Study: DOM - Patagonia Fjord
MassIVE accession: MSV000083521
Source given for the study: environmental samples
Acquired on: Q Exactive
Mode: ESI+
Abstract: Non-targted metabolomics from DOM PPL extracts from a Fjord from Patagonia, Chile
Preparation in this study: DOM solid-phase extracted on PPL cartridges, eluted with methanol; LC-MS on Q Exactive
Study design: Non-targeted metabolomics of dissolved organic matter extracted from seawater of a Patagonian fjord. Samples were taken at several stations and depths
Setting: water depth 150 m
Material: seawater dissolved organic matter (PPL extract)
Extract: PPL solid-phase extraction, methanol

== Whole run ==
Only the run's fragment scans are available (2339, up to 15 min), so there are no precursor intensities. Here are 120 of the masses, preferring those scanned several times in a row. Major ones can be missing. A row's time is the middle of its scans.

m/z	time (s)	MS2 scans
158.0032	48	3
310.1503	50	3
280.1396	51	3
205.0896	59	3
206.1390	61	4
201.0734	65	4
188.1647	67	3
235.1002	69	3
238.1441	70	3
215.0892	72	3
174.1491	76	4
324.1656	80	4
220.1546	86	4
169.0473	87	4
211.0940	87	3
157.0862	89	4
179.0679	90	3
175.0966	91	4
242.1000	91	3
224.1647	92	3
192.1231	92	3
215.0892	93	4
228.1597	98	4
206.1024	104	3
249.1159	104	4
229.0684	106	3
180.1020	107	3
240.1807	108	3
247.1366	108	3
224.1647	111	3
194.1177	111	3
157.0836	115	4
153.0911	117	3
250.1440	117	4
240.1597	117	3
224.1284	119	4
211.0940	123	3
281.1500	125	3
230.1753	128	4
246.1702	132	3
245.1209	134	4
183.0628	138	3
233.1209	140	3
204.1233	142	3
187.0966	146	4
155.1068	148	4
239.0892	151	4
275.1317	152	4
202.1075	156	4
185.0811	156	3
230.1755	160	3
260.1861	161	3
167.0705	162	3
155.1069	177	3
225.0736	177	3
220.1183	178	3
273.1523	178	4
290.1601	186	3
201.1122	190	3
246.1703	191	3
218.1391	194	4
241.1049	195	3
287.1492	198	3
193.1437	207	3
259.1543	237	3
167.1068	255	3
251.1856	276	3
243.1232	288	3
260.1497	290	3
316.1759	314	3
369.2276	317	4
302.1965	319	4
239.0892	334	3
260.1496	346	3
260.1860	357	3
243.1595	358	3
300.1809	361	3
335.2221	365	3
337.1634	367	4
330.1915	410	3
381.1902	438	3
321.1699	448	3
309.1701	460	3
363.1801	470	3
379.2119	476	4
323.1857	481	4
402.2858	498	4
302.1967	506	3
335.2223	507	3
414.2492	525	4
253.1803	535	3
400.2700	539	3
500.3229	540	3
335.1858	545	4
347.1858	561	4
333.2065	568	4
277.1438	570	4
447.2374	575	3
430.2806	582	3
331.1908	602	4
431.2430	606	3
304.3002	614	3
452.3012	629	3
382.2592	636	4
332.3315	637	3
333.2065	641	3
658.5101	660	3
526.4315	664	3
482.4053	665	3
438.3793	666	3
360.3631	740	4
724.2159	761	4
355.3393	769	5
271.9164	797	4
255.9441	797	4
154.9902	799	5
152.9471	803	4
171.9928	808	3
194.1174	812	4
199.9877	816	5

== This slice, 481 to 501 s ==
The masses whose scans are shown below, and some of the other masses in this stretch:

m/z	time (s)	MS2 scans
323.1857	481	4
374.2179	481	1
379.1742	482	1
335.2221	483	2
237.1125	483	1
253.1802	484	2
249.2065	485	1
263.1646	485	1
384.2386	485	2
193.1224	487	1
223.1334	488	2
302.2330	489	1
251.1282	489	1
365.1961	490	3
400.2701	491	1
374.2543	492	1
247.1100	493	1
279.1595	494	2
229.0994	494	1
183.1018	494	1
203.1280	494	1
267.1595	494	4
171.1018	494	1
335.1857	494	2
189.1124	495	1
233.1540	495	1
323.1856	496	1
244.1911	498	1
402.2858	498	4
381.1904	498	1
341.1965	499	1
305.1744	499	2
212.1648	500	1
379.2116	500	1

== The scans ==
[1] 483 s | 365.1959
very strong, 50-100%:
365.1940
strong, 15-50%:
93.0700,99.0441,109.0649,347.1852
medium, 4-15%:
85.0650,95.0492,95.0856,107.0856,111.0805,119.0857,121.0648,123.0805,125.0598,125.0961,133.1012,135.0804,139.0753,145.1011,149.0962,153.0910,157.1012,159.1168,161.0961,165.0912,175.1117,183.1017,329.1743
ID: Composition C20H29O6+; not identified further. A better scan would help confirm this.
Peak assignments:
85.0650 C5H9O+
93.0700 C7H9+
95.0492 C6H7O+
95.0856 C7H11+
99.0441 C5H7O2+
107.0856 C8H11+
109.0649 C7H9O+
111.0805 C7H11O+
119.0857 C9H11+
125.0961 C8H13O+
139.0753 C8H11O2+
153.0910 C9H13O2+
157.1012 C12H13+
159.1168 C12H15+
161.0961 C11H13O+
175.1117 C12H15O+
183.1017 C10H15O3+
329.1743 C20H25O4+ loss of 2 H2O
347.1852 C20H27O5+ loss of H2O
365.1940 precursor

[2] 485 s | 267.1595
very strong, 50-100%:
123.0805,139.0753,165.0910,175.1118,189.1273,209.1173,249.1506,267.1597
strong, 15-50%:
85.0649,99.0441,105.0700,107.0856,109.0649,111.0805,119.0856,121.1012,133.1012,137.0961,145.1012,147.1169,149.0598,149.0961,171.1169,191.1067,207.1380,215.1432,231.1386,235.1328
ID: Composition C15H23O4+; not identified further.
Peak assignments:
85.0649 C5H9O+
99.0441 C5H7O2+
105.0700 C8H9+
107.0856 C8H11+
109.0649 C7H9O+
111.0805 C7H11O+
119.0856 C9H11+
137.0961 C9H13O+
139.0753 C8H11O2+
147.1169 C11H15+
149.0598 C9H9O2+
171.1169 C13H15+
175.1118 C12H15O+ loss of C3H8O3
189.1273 C13H17O+ loss of C2H6O3
191.1067 C12H15O2+ loss of C3H8O2
207.1380 C13H19O2+ loss of C2H4O2
209.1173 C12H17O3+ loss of C3H6O
231.1386 C15H19O2+ loss of 2 H2O
235.1328 C14H19O3+ loss of CH4O
267.1597 precursor
Chance of each structure:
Dihydroartemisinin, CC1CCC2C(C)C(O)OC3OC4(C)CCC1C32OO4 as [M+H-H2O]+: 8%
CC1(C)OOC2(O)CC(C)(O)C3CCC(C)(O)C3C=C12 as [M+H-H2O]+: 8%
CC1=COC2OC3(C)CCC4C(C)CCC1C24OO3 as [M+H]+: 5%
not listed: 79%

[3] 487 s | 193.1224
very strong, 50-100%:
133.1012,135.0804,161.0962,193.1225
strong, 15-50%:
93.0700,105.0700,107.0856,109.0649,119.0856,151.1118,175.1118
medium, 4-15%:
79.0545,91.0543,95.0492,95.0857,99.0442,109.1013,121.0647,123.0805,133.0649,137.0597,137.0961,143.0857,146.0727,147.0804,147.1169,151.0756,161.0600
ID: Composition C12H17O2+; not identified further.
Peak assignments:
79.0545 C6H7+
91.0543 C7H7+
93.0700 C7H9+
95.0492 C6H7O+ loss of C6H10O
95.0857 C7H11+ loss of C5H6O2
99.0442 C5H7O2+ loss of C7H10
105.0700 C8H9+ loss of C4H8O2
107.0856 C8H11+ loss of C4H6O2
109.0649 C7H9O+ loss of C5H8O
109.1013 C8H13+ loss of C4H4O2
119.0856 C9H11+ loss of C3H6O2
133.0649 C9H9O+ loss of C3H8O
137.0597 C8H9O2+ loss of C4H8
137.0961 C9H13O+ loss of C3H4O
143.0857 C11H11+
147.0804 C10H11O+ loss of C2H6O
147.1169 C11H15+ loss of CH2O2
151.0756 C9H11O2+ loss of C3H6
151.1118 C10H15O+ loss of C2H2O
161.0962 C11H13O+ loss of CH4O
175.1118 C12H15O+ loss of H2O
193.1225 precursor

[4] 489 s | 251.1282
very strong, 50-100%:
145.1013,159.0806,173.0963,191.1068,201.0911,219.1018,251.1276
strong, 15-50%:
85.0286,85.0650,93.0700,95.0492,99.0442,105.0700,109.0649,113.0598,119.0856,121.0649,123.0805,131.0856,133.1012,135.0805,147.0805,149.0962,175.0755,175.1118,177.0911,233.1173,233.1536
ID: Composition C14H19O4+; not identified further.
Peak assignments:
85.0286 C4H5O2+
85.0650 C5H9O+
93.0700 C7H9+
95.0492 C6H7O+
99.0442 C5H7O2+
105.0700 C8H9+
109.0649 C7H9O+
113.0598 C6H9O2+
119.0856 C9H11+
131.0856 C10H11+
147.0805 C10H11O+
159.0806 C11H11O+ loss of C3H8O3
173.0963 C12H13O+ loss of C2H6O3
175.0755 C11H11O2+ loss of C3H8O2
175.1118 C12H15O+ loss of C2H4O3
177.0911 C11H13O2+ loss of C3H6O2
191.1068 C12H15O2+ loss of C2H4O2
201.0911 C13H13O2+
219.1018 C13H15O3+ loss of CH4O
233.1173 C14H17O3+ loss of H2O
251.1276 precursor
Chance of each structure:
CC=CC1OC2C(C=CC)OC(=O)C2C(OC)C1O as [M+H-H2O]+: 26%
COC(=O)C=C(C)C=CC1(O)CCC(=O)C=C1C as [M+H]+: 8%
COC(=O)C=C1CCC2(C)C(=O)CCCC23OC13 as [M+H]+: 3%
COC(=O)C=CC1(C)OC1C=CC(C)=CC(C)=O as [M+H]+ (in silico): 3%
not listed: 60%

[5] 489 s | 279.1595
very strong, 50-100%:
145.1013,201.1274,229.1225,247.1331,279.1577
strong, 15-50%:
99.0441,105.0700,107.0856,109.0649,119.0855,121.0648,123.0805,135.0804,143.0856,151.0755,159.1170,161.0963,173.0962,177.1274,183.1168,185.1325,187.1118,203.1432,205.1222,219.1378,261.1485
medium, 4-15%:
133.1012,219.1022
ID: Composition C16H23O4+; not identified further.
Peak assignments:
99.0441 C5H7O2+
105.0700 C8H9+
107.0856 C8H11+
109.0649 C7H9O+
119.0855 C9H11+
143.0856 C11H11+
151.0755 C9H11O2+
159.1170 C12H15+
161.0963 C11H13O+
173.0962 C12H13O+
177.1274 C12H17O+
183.1168 C14H15+
185.1325 C14H17+ loss of C2H6O4
187.1118 C13H15O+ loss of C3H8O3
201.1274 C14H17O+ loss of C2H6O3
203.1432 C14H19O+ loss of C2H4O3
205.1222 C13H17O2+ loss of C3H6O2
219.1022 C13H15O3+ loss of C3H8O
219.1378 C14H19O2+ loss of C2H4O2
229.1225 C15H17O2+
247.1331 C15H19O3+ loss of CH4O
261.1485 C16H21O3+ loss of H2O
279.1577 precursor

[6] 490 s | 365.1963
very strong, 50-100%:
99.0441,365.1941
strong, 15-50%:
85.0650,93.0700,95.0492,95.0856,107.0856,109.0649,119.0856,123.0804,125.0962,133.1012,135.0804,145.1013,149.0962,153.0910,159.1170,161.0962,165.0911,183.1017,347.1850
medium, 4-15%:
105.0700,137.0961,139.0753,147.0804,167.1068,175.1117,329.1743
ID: Composition C20H29O6+; not identified further.
Peak assignments:
85.0650 C5H9O+
93.0700 C7H9+
95.0492 C6H7O+
95.0856 C7H11+
99.0441 C5H7O2+
105.0700 C8H9+
107.0856 C8H11+
109.0649 C7H9O+
119.0856 C9H11+
125.0962 C8H13O+
137.0961 C9H13O+
139.0753 C8H11O2+
147.0804 C10H11O+
153.0910 C9H13O2+
159.1170 C12H15+
161.0962 C11H13O+
167.1068 C10H15O2+
175.1117 C12H15O+
183.1017 C10H15O3+
329.1743 C20H25O4+ loss of 2 H2O
347.1850 C20H27O5+ loss of H2O
365.1941 precursor

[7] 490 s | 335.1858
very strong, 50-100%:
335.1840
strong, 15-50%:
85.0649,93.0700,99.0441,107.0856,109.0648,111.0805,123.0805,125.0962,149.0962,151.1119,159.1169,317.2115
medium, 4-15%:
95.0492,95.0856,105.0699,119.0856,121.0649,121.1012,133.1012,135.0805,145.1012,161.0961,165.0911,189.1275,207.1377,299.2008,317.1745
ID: Formula only (level 4): ion C19H27O5+; adduct uncertain.
Peak assignments:
85.0649 C5H9O+
93.0700 C7H9+
95.0492 C6H7O+
95.0856 C7H11+
99.0441 C5H7O2+
105.0699 C8H9+
107.0856 C8H11+
109.0648 C7H9O+
111.0805 C7H11O+
119.0856 C9H11+
125.0962 C8H13O+
151.1119 C10H15O+
159.1169 C12H15+
161.0961 C11H13O+
189.1275 C13H17O+
207.1377 C13H19O2+
317.1745 C19H25O4+ loss of H2O
335.1840 precursor

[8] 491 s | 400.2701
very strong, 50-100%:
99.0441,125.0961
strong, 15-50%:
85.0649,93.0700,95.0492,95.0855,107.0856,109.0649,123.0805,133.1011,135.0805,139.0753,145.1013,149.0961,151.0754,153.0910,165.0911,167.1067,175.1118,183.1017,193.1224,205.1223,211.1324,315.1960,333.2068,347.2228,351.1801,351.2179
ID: C21H38NO6+; most likely C21H34O6 as [M+NH4]+. No structure assigned.
Peak assignments:
85.0649 C5H9O+
93.0700 C7H9+
95.0492 C6H7O+
95.0855 C7H11+
99.0441 C5H7O2+
107.0856 C8H11+
109.0649 C7H9O+
125.0961 C8H13O+
139.0753 C8H11O2+
151.0754 C9H11O2+
153.0910 C9H13O2+
167.1067 C10H15O2+
175.1118 C12H15O+
183.1017 C10H15O3+
193.1224 C12H17O2+
205.1223 C13H17O2+
211.1324 C12H19O3+
315.1960 C20H27O3+
333.2068 C20H29O4+
347.2228 C21H31O4+ loss of 2 H2O + NH3

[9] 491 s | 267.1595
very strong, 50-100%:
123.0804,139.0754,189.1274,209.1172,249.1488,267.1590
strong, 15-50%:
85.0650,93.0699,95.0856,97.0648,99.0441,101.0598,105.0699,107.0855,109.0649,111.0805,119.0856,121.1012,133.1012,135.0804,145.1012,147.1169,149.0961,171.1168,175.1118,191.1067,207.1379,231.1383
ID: Composition C15H23O4+; not identified further.
Peak assignments:
85.0650 C5H9O+
93.0699 C7H9+
95.0856 C7H11+
97.0648 C6H9O+
99.0441 C5H7O2+
101.0598 C5H9O2+
105.0699 C8H9+
107.0855 C8H11+
109.0649 C7H9O+
111.0805 C7H11O+
119.0856 C9H11+
139.0754 C8H11O2+
147.1169 C11H15+
171.1168 C13H15+
175.1118 C12H15O+ loss of C3H8O3
189.1274 C13H17O+ loss of C2H6O3
191.1067 C12H15O2+ loss of C3H8O2
207.1379 C13H19O2+ loss of C2H4O2
209.1172 C12H17O3+ loss of C3H6O
231.1383 C15H19O2+ loss of 2 H2O
249.1488 C15H21O3+ loss of H2O
267.1590 precursor

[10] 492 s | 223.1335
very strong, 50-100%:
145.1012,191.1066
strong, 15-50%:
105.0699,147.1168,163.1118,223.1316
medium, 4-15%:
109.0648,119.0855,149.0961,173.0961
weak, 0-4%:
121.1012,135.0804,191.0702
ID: C13H19O3+; most likely C13H18O3 as [M+H]+. No structure assigned.
Peak assignments:
105.0699 C8H9+
109.0648 C7H9O+
119.0855 C9H11+
147.1168 C11H15+ loss of C2H4O3
163.1118 C11H15O+ loss of C2H4O2
173.0961 C12H13O+
191.1066 C12H15O2+ loss of CH4O
223.1316 precursor

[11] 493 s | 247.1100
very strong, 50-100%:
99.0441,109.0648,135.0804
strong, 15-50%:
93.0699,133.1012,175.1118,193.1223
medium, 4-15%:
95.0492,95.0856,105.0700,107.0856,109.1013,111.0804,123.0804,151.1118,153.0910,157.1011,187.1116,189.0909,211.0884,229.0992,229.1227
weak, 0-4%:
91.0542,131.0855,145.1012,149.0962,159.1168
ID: Ion formula probably C12H20ClO3+. This ion alone may not settle the call.
Peak assignments:
93.0699 C7H9+
95.0492 C6H7O+
95.0856 C7H11+
99.0441 C5H7O2+
105.0700 C8H9+
107.0856 C8H11+
109.0648 C7H9O+
109.1013 C8H13+
111.0804 C7H11O+
151.1118 C10H15O+ loss of C2H5ClO2
153.0910 C9H13O2+ loss of C3H7ClO
157.1011 C12H13+
175.1118 C12H15O+
193.1223 C12H17O2+
211.0884 C12H16ClO+ loss of 2 H2O
229.0992 C12H18ClO2+ loss of H2O

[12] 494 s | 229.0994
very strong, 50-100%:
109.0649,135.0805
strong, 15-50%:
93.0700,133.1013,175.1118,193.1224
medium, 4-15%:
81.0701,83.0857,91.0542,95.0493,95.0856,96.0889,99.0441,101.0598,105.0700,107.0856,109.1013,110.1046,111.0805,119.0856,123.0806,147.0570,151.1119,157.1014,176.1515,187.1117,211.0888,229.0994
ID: Ion formula probably C12H18ClO2+.
Peak assignments:
81.0701 C6H9+
83.0857 C6H11+
91.0542 C7H7+
93.0700 C7H9+
95.0493 C6H7O+
95.0856 C7H11+
99.0441 C5H7O2+
101.0598 C5H9O2+
105.0700 C8H9+
107.0856 C8H11+
109.0649 C7H9O+
109.1013 C8H13+
111.0805 C7H11O+
119.0856 C9H11+
147.0570 C7H12ClO+ loss of C5H6O
151.1119 C10H15O+ loss of C2H3ClO
157.1014 C12H13+
175.1118 C12H15O+
193.1224 C12H17O2+ loss of HCl
211.0888 C12H16ClO+ loss of H2O
229.0994 precursor

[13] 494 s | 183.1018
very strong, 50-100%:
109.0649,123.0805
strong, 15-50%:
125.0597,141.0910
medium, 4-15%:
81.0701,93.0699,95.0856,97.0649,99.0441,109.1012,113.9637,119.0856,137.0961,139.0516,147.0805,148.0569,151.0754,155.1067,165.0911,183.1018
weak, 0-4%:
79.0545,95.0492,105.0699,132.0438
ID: Composition C10H15O3+; not identified further.
Peak assignments:
81.0701 C6H9+
93.0699 C7H9+ loss of C3H6O3
95.0856 C7H11+ loss of C3H4O3
97.0649 C6H9O+ loss of C4H6O2
99.0441 C5H7O2+ loss of C5H8O
109.0649 C7H9O+ loss of C3H6O2
109.1012 C8H13+ loss of C2H2O3
119.0856 C9H11+ loss of CH2O2 + H2O
137.0961 C9H13O+ loss of CH2O2
141.0910 C8H13O2+ loss of C2H2O
147.0805 C10H11O+ loss of 2 H2O
151.0754 C9H11O2+ loss of CH4O
155.1067 C9H15O2+ loss of CO
183.1018 precursor

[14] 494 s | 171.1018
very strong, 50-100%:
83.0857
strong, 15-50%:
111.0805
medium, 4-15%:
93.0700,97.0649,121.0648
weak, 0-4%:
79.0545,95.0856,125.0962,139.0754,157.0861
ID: Composition C9H15O3+; not identified further.
Peak assignments:
83.0857 C6H11+ loss of C3H4O3
93.0700 C7H9+ loss of C2H6O3
97.0649 C6H9O+ loss of C3H6O2
111.0805 C7H11O+ loss of C2H4O2

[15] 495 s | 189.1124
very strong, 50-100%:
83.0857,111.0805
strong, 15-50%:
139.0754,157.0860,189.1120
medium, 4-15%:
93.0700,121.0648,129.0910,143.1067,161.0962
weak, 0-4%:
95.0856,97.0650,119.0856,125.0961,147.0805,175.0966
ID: Composition C9H17O4+; not identified further.
Peak assignments:
83.0857 C6H11+
93.0700 C7H9+
111.0805 C7H11O+ loss of C2H6O3
129.0910 C7H13O2+ loss of C2H4O2
139.0754 C8H11O2+
143.1067 C8H15O2+ loss of CH2O2
157.0860 C8H13O3+ loss of CH4O
189.1120 precursor

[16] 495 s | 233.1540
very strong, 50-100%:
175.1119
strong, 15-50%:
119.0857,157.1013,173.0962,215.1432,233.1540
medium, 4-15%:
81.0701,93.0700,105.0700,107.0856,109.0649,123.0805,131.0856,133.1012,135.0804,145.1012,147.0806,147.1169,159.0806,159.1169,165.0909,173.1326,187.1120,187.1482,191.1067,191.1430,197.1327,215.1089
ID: Composition C15H21O2+; not identified further.
Peak assignments:
81.0701 C6H9+
93.0700 C7H9+
105.0700 C8H9+
107.0856 C8H11+
109.0649 C7H9O+
119.0857 C9H11+
131.0856 C10H11+
147.0806 C10H11O+ loss of C5H10O
147.1169 C11H15+ loss of C4H6O2
157.1013 C12H13+ loss of C3H8O2
159.0806 C11H11O+ loss of C4H10O
159.1169 C12H15+ loss of C3H6O2
173.0962 C12H13O+ loss of C3H8O
173.1326 C13H17+ loss of C2H4O2
175.1119 C12H15O+ loss of C3H6O
187.1120 C13H15O+ loss of C2H6O
187.1482 C14H19+ loss of CH2O2
191.1067 C12H15O2+ loss of C3H6
191.1430 C13H19O+ loss of C2H2O
197.1327 C15H17+ loss of 2 H2O
215.1432 C15H19O+ loss of H2O
233.1540 precursor

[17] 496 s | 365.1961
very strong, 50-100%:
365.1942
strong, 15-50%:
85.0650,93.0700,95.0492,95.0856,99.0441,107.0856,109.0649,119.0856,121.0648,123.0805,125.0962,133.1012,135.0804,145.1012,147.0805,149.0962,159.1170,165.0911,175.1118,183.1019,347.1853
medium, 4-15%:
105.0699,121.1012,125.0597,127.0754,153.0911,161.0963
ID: Composition C20H29O6+; not identified further.
Peak assignments:
85.0650 C5H9O+
93.0700 C7H9+
95.0492 C6H7O+
95.0856 C7H11+
99.0441 C5H7O2+
105.0699 C8H9+
107.0856 C8H11+
109.0649 C7H9O+
119.0856 C9H11+
125.0962 C8H13O+
127.0754 C7H11O2+
147.0805 C10H11O+
153.0911 C9H13O2+
159.1170 C12H15+
161.0963 C11H13O+
175.1118 C12H15O+
183.1019 C10H15O3+
347.1853 C20H27O5+ loss of H2O
365.1942 precursor

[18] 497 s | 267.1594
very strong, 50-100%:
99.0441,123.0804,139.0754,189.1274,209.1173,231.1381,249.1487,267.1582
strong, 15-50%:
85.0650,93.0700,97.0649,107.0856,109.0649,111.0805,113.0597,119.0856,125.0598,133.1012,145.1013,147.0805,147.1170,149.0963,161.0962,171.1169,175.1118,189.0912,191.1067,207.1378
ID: Composition C15H23O4+; not identified further.
Peak assignments:
85.0650 C5H9O+
93.0700 C7H9+
97.0649 C6H9O+
99.0441 C5H7O2+
107.0856 C8H11+
109.0649 C7H9O+
111.0805 C7H11O+
113.0597 C6H9O2+
119.0856 C9H11+
139.0754 C8H11O2+
147.0805 C10H11O+
147.1170 C11H15+
161.0962 C11H13O+
171.1169 C13H15+
175.1118 C12H15O+ loss of C3H8O3
189.0912 C12H13O2+
189.1274 C13H17O+ loss of C2H6O3
191.1067 C12H15O2+ loss of C3H8O2
207.1378 C13H19O2+ loss of C2H4O2
209.1173 C12H17O3+ loss of C3H6O
231.1381 C15H19O2+ loss of 2 H2O
249.1487 C15H21O3+ loss of H2O
267.1582 precursor

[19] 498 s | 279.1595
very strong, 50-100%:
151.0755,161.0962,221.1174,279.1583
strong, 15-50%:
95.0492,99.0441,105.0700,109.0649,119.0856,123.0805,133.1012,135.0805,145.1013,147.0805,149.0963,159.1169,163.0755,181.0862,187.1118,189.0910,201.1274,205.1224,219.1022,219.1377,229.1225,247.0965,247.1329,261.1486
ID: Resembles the [M+H-H2O]+ spectrum of artemisinin (CC1CCC2C(C)C(=O)OC3OC4(C)CCC1C32OO4, m/z 265.1434); the precursor differs by +CH2. That gives C16H23O4+. Treat the relationship as a lead only.
Peak assignments:
95.0492 C6H7O+
99.0441 C5H7O2+
105.0700 C8H9+
109.0649 C7H9O+
119.0856 C9H11+
147.0805 C10H11O+
151.0755 C9H11O2+
159.1169 C12H15+
161.0962 C11H13O+
187.1118 C13H15O+ loss of C3H8O3
189.0910 C12H13O2+ loss of C4H10O2
201.1274 C14H17O+ loss of C2H6O3
205.1224 C13H17O2+ loss of C3H6O2
219.1377 C14H19O2+ loss of C2H4O2
221.1174 C13H17O3+ loss of C3H6O
229.1225 C15H17O2+
247.1329 C15H19O3+ loss of CH4O
261.1486 C16H21O3+ loss of H2O
279.1583 precursor

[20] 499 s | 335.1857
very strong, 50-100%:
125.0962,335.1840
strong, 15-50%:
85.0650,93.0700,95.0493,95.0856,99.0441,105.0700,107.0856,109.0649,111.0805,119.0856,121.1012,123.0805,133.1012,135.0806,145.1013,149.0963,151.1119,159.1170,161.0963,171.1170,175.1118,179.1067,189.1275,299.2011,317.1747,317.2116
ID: Level 4: C19H27O5+.
Peak assignments:
85.0650 C5H9O+
93.0700 C7H9+
95.0493 C6H7O+
95.0856 C7H11+
99.0441 C5H7O2+
105.0700 C8H9+
107.0856 C8H11+
109.0649 C7H9O+
111.0805 C7H11O+
119.0856 C9H11+
125.0962 C8H13O+
151.1119 C10H15O+
159.1170 C12H15+
161.0963 C11H13O+
171.1170 C13H15+
175.1118 C12H15O+
179.1067 C11H15O2+
189.1275 C13H17O+
317.1747 C19H25O4+ loss of H2O
335.1840 precursor

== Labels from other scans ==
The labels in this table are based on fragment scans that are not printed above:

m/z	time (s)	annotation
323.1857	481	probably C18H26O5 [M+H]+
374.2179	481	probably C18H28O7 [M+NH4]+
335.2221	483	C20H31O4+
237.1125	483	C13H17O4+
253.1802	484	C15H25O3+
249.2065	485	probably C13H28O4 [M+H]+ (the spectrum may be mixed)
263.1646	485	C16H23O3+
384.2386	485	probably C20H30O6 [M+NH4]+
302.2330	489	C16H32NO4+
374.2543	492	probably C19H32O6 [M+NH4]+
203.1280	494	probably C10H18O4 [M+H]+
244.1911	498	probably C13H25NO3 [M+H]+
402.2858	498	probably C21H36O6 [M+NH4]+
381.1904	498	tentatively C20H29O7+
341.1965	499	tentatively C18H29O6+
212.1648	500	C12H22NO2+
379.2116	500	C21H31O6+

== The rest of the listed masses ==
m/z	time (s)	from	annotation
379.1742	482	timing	probably [M+Na]+ of the molecule that gives 374.2179 (C18H28O7)
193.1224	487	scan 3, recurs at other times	C12H17O2+ (perhaps background, or a peak's tail)
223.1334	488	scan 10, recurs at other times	probably C13H18O3 [M+H]+ (perhaps background, or a peak's tail)
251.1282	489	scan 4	C14H19O4+
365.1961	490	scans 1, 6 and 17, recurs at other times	probably C20H29O6+ (perhaps background, or a peak's tail)
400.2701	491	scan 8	probably C21H34O6 [M+NH4]+
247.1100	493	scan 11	tentatively C12H20ClO3+
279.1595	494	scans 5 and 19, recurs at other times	C16H23O4+ (perhaps background, or a peak's tail)
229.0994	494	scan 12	tentatively C12H18ClO2+
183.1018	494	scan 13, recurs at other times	C10H15O3+ (perhaps background, or a peak's tail)
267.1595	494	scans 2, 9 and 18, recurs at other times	C15H23O4+ (perhaps background, or a peak's tail)
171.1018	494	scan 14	C9H15O3+
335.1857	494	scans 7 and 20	C19H27O5+
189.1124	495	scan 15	C9H17O4+
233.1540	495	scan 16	C15H21O2+
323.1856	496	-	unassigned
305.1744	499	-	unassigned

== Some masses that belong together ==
- At 481 s, 2 masses probably come from one molecule, C18H28O7: 374.2179 [M+NH4]+ and 379.1742 [M+Na]+.